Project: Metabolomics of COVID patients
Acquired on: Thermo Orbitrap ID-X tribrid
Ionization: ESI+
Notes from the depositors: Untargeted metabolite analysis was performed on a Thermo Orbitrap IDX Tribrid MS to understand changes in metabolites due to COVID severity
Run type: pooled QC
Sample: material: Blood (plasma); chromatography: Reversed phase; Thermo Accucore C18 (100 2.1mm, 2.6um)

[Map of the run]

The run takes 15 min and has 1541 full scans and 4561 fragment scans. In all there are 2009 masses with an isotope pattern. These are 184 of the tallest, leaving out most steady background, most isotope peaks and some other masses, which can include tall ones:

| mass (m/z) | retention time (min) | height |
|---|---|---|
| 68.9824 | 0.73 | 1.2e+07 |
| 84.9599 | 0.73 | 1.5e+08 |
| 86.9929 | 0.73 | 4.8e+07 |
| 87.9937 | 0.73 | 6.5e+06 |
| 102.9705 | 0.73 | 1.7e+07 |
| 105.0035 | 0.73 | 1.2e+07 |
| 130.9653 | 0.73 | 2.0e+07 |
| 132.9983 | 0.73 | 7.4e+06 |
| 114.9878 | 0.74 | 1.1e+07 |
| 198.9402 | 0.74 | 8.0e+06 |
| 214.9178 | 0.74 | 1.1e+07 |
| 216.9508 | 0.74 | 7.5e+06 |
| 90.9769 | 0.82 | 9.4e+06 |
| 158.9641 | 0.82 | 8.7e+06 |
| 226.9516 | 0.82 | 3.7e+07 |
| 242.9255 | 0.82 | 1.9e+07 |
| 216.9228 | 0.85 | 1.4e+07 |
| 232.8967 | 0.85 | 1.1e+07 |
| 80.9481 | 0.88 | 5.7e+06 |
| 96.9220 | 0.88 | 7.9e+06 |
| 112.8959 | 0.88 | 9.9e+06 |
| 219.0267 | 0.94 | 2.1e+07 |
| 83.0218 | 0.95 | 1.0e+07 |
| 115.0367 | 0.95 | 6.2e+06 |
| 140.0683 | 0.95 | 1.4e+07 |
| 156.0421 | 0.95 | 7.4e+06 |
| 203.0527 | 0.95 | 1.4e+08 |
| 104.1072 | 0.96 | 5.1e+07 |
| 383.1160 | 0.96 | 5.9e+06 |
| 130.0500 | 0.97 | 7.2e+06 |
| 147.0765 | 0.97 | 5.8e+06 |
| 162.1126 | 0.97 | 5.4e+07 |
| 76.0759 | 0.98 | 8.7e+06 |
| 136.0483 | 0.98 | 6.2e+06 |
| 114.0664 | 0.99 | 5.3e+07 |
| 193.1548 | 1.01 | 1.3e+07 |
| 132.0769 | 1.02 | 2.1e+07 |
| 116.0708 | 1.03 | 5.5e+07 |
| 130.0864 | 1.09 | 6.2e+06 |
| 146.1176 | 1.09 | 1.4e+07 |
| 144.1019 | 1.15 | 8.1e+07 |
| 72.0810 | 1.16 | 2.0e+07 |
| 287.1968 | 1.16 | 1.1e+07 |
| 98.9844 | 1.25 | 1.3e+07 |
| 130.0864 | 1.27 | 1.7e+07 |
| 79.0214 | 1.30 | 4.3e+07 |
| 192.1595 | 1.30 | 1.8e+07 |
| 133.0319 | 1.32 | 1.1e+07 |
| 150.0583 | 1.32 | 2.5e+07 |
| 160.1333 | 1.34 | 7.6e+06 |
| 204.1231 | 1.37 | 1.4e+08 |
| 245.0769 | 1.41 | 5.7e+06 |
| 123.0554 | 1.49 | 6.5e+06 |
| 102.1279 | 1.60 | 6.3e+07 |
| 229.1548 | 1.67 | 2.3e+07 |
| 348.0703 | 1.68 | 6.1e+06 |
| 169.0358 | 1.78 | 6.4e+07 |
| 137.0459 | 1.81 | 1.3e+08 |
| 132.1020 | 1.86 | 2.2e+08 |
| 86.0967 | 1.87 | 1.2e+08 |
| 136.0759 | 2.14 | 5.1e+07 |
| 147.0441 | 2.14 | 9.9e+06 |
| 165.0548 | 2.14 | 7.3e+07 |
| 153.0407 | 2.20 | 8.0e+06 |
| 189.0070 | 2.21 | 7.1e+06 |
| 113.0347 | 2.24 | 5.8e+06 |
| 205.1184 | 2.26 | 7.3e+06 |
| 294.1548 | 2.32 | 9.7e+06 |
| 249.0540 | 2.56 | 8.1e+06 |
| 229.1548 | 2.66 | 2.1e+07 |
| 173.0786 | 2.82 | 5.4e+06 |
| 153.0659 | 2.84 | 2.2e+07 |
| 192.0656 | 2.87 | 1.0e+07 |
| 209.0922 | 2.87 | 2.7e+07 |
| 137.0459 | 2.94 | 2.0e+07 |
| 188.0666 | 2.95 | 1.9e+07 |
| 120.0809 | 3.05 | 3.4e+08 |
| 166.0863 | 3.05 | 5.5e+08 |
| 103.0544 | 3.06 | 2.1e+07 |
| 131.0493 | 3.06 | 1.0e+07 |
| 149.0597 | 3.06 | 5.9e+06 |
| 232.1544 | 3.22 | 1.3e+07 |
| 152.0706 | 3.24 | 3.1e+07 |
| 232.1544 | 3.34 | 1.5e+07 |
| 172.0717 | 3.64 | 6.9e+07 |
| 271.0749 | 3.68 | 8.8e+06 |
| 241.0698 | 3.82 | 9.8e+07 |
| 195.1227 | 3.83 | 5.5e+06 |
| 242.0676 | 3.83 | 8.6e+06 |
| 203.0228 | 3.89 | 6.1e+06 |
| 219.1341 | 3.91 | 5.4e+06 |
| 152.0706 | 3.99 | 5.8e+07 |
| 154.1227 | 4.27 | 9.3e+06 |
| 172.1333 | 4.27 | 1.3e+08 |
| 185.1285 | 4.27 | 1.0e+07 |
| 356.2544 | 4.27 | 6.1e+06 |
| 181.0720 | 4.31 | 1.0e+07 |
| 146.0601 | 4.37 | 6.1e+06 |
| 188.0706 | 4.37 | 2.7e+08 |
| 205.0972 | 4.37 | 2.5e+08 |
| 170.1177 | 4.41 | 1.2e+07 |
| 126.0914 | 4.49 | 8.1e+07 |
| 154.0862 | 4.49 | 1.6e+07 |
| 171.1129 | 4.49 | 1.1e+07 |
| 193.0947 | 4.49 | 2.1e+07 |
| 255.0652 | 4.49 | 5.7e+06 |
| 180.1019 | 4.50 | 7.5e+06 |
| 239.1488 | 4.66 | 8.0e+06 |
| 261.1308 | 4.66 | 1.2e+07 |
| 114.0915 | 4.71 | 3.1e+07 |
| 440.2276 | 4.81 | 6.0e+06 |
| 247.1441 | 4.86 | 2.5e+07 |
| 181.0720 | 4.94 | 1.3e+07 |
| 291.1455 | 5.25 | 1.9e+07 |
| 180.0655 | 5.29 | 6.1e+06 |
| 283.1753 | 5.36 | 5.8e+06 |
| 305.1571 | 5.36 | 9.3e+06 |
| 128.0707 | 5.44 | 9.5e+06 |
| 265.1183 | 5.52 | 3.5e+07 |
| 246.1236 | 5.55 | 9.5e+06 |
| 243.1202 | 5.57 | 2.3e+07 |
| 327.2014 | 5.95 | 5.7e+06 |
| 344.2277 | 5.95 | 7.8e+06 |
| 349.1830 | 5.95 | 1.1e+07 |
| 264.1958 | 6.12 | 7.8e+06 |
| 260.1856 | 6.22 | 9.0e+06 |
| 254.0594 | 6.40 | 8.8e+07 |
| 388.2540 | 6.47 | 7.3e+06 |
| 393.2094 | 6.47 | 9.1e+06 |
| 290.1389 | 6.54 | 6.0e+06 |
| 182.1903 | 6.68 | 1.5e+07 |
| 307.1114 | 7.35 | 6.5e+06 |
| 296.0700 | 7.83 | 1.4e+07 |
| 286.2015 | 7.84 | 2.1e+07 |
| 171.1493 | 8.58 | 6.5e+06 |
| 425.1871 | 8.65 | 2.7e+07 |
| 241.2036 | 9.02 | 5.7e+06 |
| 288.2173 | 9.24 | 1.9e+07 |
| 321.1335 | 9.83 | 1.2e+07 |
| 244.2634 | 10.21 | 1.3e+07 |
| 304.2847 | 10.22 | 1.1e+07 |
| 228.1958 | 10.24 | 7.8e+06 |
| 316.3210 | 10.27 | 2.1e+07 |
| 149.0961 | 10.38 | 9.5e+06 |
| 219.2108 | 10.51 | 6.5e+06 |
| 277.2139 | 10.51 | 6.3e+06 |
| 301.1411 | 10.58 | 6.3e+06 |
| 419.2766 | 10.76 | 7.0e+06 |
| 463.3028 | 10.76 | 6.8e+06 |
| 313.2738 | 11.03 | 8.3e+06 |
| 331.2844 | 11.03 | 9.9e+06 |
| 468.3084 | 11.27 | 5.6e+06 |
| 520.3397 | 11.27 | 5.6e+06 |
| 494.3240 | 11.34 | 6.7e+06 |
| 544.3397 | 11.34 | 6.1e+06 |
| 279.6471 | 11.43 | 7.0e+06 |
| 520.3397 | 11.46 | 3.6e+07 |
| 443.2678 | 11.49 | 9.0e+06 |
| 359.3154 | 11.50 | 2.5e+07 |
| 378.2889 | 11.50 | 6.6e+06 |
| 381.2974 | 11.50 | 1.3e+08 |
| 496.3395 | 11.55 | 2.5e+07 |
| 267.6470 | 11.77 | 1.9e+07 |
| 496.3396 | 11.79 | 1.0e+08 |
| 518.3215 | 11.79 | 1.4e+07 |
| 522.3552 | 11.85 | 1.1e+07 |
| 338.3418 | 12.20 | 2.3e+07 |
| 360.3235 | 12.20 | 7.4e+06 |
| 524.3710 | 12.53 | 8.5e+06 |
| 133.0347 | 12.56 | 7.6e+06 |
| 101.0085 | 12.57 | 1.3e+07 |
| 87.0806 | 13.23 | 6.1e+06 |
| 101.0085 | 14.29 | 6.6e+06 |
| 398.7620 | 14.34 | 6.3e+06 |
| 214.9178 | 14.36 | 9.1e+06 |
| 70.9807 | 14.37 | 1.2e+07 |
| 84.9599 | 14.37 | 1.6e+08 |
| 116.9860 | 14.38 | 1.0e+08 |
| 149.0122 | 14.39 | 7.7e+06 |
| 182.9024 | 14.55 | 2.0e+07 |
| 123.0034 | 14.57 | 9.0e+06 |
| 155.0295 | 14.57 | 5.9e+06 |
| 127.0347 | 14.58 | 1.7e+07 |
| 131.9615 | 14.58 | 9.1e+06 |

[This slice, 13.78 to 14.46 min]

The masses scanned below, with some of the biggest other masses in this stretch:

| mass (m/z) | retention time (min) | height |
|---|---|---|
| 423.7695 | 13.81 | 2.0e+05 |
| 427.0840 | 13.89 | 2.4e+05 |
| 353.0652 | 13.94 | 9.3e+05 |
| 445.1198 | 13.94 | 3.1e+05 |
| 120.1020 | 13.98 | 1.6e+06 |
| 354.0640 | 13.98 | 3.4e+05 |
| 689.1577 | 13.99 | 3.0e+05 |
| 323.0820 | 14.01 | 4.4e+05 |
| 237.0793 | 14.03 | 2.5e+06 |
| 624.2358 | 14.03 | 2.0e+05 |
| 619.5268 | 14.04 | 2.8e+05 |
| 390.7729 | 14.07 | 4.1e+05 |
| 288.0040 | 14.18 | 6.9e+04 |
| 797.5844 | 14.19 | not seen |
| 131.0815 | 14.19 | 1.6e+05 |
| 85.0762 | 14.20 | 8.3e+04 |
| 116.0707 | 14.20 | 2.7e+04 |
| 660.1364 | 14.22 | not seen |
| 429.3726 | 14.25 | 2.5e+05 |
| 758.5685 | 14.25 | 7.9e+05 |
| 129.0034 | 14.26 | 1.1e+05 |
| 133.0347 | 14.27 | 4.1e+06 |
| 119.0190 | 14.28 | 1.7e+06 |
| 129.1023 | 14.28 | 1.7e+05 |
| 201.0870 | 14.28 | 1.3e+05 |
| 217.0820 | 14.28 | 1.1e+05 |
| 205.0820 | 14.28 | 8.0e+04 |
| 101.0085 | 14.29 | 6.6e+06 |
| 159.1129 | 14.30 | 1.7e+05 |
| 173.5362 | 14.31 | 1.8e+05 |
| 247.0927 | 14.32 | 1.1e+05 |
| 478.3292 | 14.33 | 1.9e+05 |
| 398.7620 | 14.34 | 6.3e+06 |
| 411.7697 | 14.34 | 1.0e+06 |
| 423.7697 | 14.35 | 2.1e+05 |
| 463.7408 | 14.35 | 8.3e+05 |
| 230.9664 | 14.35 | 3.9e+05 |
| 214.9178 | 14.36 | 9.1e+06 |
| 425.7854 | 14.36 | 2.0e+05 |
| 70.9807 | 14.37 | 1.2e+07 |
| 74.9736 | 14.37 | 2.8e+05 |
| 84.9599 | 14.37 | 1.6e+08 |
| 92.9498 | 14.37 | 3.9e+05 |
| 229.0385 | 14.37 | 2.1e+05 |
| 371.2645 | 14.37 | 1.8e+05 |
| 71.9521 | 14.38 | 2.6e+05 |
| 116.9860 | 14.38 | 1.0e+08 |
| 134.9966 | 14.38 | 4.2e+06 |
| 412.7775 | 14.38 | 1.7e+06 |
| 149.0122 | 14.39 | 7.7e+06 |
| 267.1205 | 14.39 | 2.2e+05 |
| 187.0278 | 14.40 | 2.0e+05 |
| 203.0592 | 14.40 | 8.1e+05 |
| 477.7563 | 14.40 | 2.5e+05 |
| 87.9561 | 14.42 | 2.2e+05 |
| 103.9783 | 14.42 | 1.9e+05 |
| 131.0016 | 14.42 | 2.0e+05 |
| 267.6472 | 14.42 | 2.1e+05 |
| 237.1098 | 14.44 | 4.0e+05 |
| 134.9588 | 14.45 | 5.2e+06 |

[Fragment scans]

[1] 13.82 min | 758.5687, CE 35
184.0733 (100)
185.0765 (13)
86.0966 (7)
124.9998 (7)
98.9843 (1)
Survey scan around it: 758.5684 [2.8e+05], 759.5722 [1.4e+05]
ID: PC 34:2, C42H80NO8P, [M+H]+; phosphatidylcholine by its class-specific fragments.
Peak assignments: 184.0733 C5H15NO4P+; 124.9998 C2H6O4P+; 86.0966 C5H12N+

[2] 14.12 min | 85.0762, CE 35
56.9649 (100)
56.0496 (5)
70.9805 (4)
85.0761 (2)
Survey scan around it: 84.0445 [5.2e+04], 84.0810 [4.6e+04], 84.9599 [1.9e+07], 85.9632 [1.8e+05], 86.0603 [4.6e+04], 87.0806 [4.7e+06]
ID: The ion is C4H9N2+. May be an in-source fragment. Much of the strong signal is not assigned to this ion. The spectrum may be mixed.

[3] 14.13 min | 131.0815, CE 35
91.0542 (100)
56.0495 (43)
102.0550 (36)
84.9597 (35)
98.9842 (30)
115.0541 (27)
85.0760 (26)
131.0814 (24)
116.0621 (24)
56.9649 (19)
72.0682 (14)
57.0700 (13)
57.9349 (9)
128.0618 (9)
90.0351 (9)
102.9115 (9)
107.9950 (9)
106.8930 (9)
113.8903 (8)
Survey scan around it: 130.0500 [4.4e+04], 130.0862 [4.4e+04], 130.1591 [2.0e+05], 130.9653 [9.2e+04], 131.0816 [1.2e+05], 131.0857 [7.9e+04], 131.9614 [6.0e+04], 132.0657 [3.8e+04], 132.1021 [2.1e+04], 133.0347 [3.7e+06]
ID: Likely formula C5H10N2O2 ([M+H]+, ion C5H11N2O2+). Much of the strong signal is not assigned to this ion. The spectrum may be mixed.

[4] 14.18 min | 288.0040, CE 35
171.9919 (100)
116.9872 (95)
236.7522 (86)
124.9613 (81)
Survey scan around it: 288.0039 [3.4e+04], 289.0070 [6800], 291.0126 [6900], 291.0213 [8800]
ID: Likely inorganic or metal-containing ion.

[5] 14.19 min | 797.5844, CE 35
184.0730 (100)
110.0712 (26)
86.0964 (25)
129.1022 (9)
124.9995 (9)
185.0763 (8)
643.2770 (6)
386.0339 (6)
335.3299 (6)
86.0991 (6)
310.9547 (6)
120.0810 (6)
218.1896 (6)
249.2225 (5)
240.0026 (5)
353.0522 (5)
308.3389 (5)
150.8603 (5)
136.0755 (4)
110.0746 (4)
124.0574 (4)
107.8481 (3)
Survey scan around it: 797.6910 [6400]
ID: Small ions: 129.1022 C6H13N2O+, 120.0810 C8H10N+, 110.0712 C5H8N3+, 86.0964 C5H12N+. Commonly read as 110.0712 (histidine immonium), though other structures fit. No formula scored well. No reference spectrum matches.

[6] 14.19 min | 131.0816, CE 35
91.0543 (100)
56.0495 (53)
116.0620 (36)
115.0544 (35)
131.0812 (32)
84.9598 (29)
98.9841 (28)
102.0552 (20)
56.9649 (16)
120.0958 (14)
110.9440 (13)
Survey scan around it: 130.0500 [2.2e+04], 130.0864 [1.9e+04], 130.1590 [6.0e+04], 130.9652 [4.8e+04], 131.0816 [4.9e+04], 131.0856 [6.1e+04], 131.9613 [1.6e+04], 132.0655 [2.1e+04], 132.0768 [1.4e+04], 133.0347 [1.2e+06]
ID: Likely formula C5H10N2O2 ([M+H]+, ion C5H11N2O2+). Much of the strong signal is not assigned to this ion. The spectrum may be mixed.

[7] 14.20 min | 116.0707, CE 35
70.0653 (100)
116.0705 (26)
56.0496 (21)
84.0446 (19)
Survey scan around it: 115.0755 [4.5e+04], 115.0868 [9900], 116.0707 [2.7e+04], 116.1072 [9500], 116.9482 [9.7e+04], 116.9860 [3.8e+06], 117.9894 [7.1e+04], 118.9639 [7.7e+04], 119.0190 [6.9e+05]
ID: Likely Proline, O=C(O)C1CCCN1 (C5H9NO2, [M+H]+). Class: Carboxylic acids and derivatives.
Structure candidates for C5H9NO2 [M+H]+, most likely first: Proline, O=C(O)C1CCCN1 0.71; not listed 0.29
Peak assignments: 116.0705 precursor; 84.0446 C4H6NO+; 70.0653 C4H8N+ pyrrolinium (proline/pyrrolidine immonium); 56.0496 C3H6N+

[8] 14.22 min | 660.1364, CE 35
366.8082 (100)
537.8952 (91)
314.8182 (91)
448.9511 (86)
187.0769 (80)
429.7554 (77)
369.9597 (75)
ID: Likely inorganic or metal-containing ion.

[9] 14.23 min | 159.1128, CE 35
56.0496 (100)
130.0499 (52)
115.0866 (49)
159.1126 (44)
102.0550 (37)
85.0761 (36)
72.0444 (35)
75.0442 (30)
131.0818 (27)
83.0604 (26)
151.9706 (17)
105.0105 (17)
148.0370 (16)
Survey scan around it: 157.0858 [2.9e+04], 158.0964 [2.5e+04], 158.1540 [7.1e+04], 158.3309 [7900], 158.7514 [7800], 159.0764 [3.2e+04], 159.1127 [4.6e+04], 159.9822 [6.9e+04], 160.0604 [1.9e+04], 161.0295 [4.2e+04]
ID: Ion formula probably C7H15N2O2+.
Peak assignments: 159.1126 precursor; 131.0818 C5H11N2O2+; 115.0866 C5H11N2O+; 102.0550 C4H8NO2+; 85.0761 C4H9N2+; 83.0604 C4H7N2+; 75.0442 C3H7O2+; 72.0444 C3H6NO+; 56.0496 C3H6N+

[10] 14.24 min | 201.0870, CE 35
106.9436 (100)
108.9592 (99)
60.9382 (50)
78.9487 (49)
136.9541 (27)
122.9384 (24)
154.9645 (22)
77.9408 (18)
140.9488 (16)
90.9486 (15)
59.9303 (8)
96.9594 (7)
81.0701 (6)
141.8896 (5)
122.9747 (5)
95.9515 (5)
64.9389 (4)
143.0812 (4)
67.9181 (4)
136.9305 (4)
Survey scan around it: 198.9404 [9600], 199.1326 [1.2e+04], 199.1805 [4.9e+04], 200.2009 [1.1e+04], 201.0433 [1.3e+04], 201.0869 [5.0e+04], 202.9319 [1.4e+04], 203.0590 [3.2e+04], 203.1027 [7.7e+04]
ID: Likely inorganic or metal-containing ion.

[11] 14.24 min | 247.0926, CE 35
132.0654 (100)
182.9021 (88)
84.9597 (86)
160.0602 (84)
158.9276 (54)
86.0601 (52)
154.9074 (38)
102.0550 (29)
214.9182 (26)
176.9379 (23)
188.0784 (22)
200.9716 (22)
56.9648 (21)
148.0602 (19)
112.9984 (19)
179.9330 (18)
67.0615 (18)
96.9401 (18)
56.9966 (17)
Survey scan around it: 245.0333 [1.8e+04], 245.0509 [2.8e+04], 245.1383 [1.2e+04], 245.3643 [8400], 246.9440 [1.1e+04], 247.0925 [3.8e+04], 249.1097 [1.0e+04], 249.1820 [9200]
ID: The ion is C9H15N2O6+. Much of the strong signal is not assigned to this ion.

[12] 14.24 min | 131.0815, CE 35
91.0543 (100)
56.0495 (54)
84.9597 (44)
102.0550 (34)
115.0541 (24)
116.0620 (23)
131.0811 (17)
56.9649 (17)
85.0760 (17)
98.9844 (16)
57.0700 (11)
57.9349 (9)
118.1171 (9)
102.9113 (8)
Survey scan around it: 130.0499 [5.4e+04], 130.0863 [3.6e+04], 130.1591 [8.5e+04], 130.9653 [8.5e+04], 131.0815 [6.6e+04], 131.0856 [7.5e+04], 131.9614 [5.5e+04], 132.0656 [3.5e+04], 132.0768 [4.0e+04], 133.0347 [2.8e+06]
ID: Likely formula C5H10N2O2 ([M+H]+, ion C5H11N2O2+). Much of the strong signal is not assigned to this ion. The spectrum may be mixed.

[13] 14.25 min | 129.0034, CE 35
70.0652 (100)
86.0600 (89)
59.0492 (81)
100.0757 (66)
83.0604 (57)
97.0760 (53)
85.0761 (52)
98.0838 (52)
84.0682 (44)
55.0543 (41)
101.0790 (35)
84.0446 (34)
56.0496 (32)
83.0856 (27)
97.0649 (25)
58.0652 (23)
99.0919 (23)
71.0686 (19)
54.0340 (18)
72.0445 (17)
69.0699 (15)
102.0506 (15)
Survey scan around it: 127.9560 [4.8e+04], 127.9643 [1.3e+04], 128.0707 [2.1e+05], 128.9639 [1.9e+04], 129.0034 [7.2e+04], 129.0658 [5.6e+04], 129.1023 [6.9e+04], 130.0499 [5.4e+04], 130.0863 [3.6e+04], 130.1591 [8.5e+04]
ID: No formula scored well. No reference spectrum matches. The spectrum may be mixed.

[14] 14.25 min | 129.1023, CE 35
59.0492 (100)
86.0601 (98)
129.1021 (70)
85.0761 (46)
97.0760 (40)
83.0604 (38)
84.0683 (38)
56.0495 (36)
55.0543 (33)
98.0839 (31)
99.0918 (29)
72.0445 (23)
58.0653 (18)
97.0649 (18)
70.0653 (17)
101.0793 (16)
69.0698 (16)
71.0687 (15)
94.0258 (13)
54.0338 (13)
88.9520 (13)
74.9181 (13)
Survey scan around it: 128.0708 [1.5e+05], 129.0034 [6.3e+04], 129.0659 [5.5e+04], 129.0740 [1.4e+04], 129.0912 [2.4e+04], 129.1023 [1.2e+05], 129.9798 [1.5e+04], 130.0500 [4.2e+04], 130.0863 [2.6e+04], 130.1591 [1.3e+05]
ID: The ion is C6H13N2O+.
Structure candidates for C6H12N2O [M+H]+, most likely first: 1-(methoxymethyl)-3-methyl-2H-imidazole, COCN1C=CN(C)C1 0.13; 3-oxa-1,5-diazabicyclo[3.2.2]nonane, C1CN2CCN1COC2 0.06; not listed 0.81
Peak assignments: 129.1021 precursor; 99.0918 C5H11N2+; 97.0760 C5H9N2+; 86.0601 C4H8NO+; 85.0761 C4H9N2+; 83.0604 C4H7N2+; 72.0445 C3H6NO+; 70.0653 C4H8N+; 69.0698 C5H9+; 59.0492 C3H7O+; 58.0653 C3H8N+; 56.0495 C3H6N+; 55.0543 C4H7+; 54.0338 C3H4N+

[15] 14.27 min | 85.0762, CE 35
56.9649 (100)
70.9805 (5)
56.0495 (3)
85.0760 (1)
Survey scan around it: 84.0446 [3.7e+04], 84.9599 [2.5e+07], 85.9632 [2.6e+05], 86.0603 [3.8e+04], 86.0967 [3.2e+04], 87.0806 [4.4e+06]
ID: The ion is C4H9N2+. May be an in-source fragment. Much of the strong signal is not assigned to this ion. The spectrum may be mixed.

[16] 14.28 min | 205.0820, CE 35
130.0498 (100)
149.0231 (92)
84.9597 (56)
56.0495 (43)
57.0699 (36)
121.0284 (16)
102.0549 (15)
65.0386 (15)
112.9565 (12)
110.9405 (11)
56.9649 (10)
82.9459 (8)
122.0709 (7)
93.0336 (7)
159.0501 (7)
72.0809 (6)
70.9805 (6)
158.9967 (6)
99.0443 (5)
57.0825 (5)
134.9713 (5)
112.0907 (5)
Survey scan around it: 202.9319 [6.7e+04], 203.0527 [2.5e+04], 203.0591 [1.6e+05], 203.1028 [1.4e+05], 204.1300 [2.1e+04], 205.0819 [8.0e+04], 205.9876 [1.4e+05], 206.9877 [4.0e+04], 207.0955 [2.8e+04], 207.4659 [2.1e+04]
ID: The ion is C7H13N2O5+. Another ion of the same compound would help confirm this.
Peak assignments: 130.0498 C5H8NO3+; 102.0549 C4H8NO2+; 99.0443 C5H7O2+; 93.0336 C6H5O+; 72.0809 C4H10N+; 65.0386 C5H5+; 57.0699 C4H9+; 56.0495 C3H6N+

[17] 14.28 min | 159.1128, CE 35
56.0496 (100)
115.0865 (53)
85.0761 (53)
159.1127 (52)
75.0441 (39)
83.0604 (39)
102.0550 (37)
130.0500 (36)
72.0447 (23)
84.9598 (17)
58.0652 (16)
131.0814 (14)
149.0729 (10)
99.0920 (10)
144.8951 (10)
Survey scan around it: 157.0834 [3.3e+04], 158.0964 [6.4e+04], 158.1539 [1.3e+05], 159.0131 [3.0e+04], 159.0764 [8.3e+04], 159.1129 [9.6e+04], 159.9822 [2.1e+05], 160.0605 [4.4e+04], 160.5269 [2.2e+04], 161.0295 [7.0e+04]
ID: Ion formula probably C7H15N2O2+. The spectrum may be mixed.
Peak assignments: 159.1127 precursor; 131.0814 C5H11N2O2+; 115.0865 C5H11N2O+; 102.0550 C4H8NO2+; 99.0920 C5H11N2+; 85.0761 C4H9N2+; 83.0604 C4H7N2+; 75.0441 C3H7O2+; 72.0447 C3H6NO+; 58.0652 C3H8N+; 56.0496 C3H6N+

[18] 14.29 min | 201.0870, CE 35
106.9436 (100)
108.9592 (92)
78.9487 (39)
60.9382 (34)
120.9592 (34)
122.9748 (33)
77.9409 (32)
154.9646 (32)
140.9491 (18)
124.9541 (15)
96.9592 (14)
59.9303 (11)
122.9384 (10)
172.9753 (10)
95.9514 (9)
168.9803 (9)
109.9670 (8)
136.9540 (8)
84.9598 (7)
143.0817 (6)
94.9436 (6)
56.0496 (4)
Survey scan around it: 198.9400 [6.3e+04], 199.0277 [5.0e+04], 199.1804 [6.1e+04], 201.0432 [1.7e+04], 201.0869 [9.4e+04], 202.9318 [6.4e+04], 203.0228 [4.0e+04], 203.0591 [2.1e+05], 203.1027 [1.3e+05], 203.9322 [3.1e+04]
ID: Likely inorganic or metal-containing ion.

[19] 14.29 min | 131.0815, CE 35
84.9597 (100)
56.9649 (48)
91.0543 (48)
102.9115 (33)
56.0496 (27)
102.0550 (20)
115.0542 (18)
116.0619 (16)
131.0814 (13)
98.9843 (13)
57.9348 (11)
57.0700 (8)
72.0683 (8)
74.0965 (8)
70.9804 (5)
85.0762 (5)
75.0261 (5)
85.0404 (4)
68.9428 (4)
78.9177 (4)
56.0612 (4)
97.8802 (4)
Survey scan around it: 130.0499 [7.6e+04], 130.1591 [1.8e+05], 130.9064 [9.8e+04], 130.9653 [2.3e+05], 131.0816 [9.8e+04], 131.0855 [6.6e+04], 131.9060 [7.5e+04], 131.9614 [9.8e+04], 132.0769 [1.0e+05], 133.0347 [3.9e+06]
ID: Likely formula C5H10N2O2 ([M+H]+, ion C5H11N2O2+). Much of the strong signal is not assigned to this ion. The spectrum may be mixed.

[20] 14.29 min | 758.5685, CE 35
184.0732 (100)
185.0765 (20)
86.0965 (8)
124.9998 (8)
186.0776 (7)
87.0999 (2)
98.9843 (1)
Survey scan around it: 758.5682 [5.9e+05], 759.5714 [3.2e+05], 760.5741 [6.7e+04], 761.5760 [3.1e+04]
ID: [M+H]+ of PC 34:2, C42H80NO8P (rule-based lipid annotation).
Peak assignments: 184.0732 C5H15NO4P+; 124.9998 C2H6O4P+; 86.0965 C5H12N+

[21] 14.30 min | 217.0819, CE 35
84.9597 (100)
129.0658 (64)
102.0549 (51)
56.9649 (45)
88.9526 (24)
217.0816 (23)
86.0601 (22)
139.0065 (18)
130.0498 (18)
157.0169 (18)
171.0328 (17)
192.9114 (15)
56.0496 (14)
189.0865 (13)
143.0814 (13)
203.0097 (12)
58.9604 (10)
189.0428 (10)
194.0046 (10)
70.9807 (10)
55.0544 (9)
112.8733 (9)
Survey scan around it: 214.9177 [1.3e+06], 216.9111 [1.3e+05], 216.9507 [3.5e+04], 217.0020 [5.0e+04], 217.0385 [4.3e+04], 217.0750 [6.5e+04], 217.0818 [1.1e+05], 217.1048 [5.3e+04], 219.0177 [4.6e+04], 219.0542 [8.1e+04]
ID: The ion is C8H13N2O5+. This scan alone may not settle the call. Much of the strong signal is not assigned to this ion. The spectrum may be mixed.

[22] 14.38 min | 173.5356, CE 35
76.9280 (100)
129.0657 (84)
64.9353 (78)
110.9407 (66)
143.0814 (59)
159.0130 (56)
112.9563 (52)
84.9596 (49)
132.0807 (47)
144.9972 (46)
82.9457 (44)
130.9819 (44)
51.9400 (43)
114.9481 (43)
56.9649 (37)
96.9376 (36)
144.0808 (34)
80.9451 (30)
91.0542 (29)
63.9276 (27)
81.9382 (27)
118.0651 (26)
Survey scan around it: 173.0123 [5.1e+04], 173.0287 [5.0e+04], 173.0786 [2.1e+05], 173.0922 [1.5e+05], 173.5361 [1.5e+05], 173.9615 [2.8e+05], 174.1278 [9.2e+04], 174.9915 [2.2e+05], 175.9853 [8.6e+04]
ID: No formula scored well. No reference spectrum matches. The spectrum may be mixed.

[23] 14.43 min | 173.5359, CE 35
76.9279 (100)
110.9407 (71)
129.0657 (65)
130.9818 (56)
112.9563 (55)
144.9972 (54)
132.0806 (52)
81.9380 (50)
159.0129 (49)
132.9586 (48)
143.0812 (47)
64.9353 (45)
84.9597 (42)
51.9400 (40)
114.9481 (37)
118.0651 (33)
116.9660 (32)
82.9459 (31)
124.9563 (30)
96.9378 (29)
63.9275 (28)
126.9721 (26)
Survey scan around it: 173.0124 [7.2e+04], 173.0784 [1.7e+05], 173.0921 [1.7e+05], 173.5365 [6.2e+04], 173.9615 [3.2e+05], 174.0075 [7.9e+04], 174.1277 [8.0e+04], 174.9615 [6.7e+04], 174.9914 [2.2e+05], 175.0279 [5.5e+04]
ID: No formula scored well. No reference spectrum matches. The spectrum may be mixed.

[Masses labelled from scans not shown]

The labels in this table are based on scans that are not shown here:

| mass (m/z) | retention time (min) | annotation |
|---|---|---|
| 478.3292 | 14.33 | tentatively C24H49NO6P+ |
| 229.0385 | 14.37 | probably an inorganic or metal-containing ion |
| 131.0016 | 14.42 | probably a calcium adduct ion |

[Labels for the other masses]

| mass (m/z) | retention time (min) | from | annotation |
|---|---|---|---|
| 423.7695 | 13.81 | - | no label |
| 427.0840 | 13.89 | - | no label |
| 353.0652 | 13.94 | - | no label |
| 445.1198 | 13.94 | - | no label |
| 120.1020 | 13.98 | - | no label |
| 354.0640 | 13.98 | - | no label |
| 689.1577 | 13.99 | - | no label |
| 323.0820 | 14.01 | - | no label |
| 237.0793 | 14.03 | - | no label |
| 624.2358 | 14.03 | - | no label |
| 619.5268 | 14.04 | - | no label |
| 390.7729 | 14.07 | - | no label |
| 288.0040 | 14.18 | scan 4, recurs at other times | probably an inorganic or metal-containing ion (perhaps background, or a peak's tail) |
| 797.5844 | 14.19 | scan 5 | no label |
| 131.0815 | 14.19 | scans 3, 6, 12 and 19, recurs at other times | probably C5H10N2O2 [M+H]+ (the spectrum may be mixed) (perhaps background, or a peak's tail) |
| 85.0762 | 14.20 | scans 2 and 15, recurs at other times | probably C4H9N2+ (the spectrum may be mixed) (perhaps background, or a peak's tail) |
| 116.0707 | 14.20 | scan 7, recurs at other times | likely Proline, C5H9NO2 [M+H]+ (perhaps background, or a peak's tail) |
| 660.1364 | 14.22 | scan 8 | probably an inorganic or metal-containing ion (not in the survey scan, so doubtful) |
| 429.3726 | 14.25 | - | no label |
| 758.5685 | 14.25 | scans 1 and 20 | PC 34:2, C42H80NO8P [M+H]+ |
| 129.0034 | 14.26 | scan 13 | no label |
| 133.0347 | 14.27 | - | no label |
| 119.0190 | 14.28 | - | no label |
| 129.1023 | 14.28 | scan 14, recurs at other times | C6H13N2O+ (perhaps background, or a peak's tail) |
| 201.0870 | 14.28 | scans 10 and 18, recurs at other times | probably an inorganic or metal-containing ion (perhaps background, or a peak's tail) |
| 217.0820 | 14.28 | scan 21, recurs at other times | probably C8H13N2O5+ (the spectrum may be mixed) (perhaps background, or a peak's tail) |
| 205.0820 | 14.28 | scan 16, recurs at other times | probably C7H13N2O5+ (perhaps background, or a peak's tail) |
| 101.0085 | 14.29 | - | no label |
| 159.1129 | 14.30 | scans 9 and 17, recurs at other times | tentatively C7H15N2O2+ (perhaps background, or a peak's tail) |
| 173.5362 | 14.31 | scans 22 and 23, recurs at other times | no label (perhaps background, or a peak's tail) |
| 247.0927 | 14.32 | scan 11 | probably C9H15N2O6+ (the spectrum may be mixed) |
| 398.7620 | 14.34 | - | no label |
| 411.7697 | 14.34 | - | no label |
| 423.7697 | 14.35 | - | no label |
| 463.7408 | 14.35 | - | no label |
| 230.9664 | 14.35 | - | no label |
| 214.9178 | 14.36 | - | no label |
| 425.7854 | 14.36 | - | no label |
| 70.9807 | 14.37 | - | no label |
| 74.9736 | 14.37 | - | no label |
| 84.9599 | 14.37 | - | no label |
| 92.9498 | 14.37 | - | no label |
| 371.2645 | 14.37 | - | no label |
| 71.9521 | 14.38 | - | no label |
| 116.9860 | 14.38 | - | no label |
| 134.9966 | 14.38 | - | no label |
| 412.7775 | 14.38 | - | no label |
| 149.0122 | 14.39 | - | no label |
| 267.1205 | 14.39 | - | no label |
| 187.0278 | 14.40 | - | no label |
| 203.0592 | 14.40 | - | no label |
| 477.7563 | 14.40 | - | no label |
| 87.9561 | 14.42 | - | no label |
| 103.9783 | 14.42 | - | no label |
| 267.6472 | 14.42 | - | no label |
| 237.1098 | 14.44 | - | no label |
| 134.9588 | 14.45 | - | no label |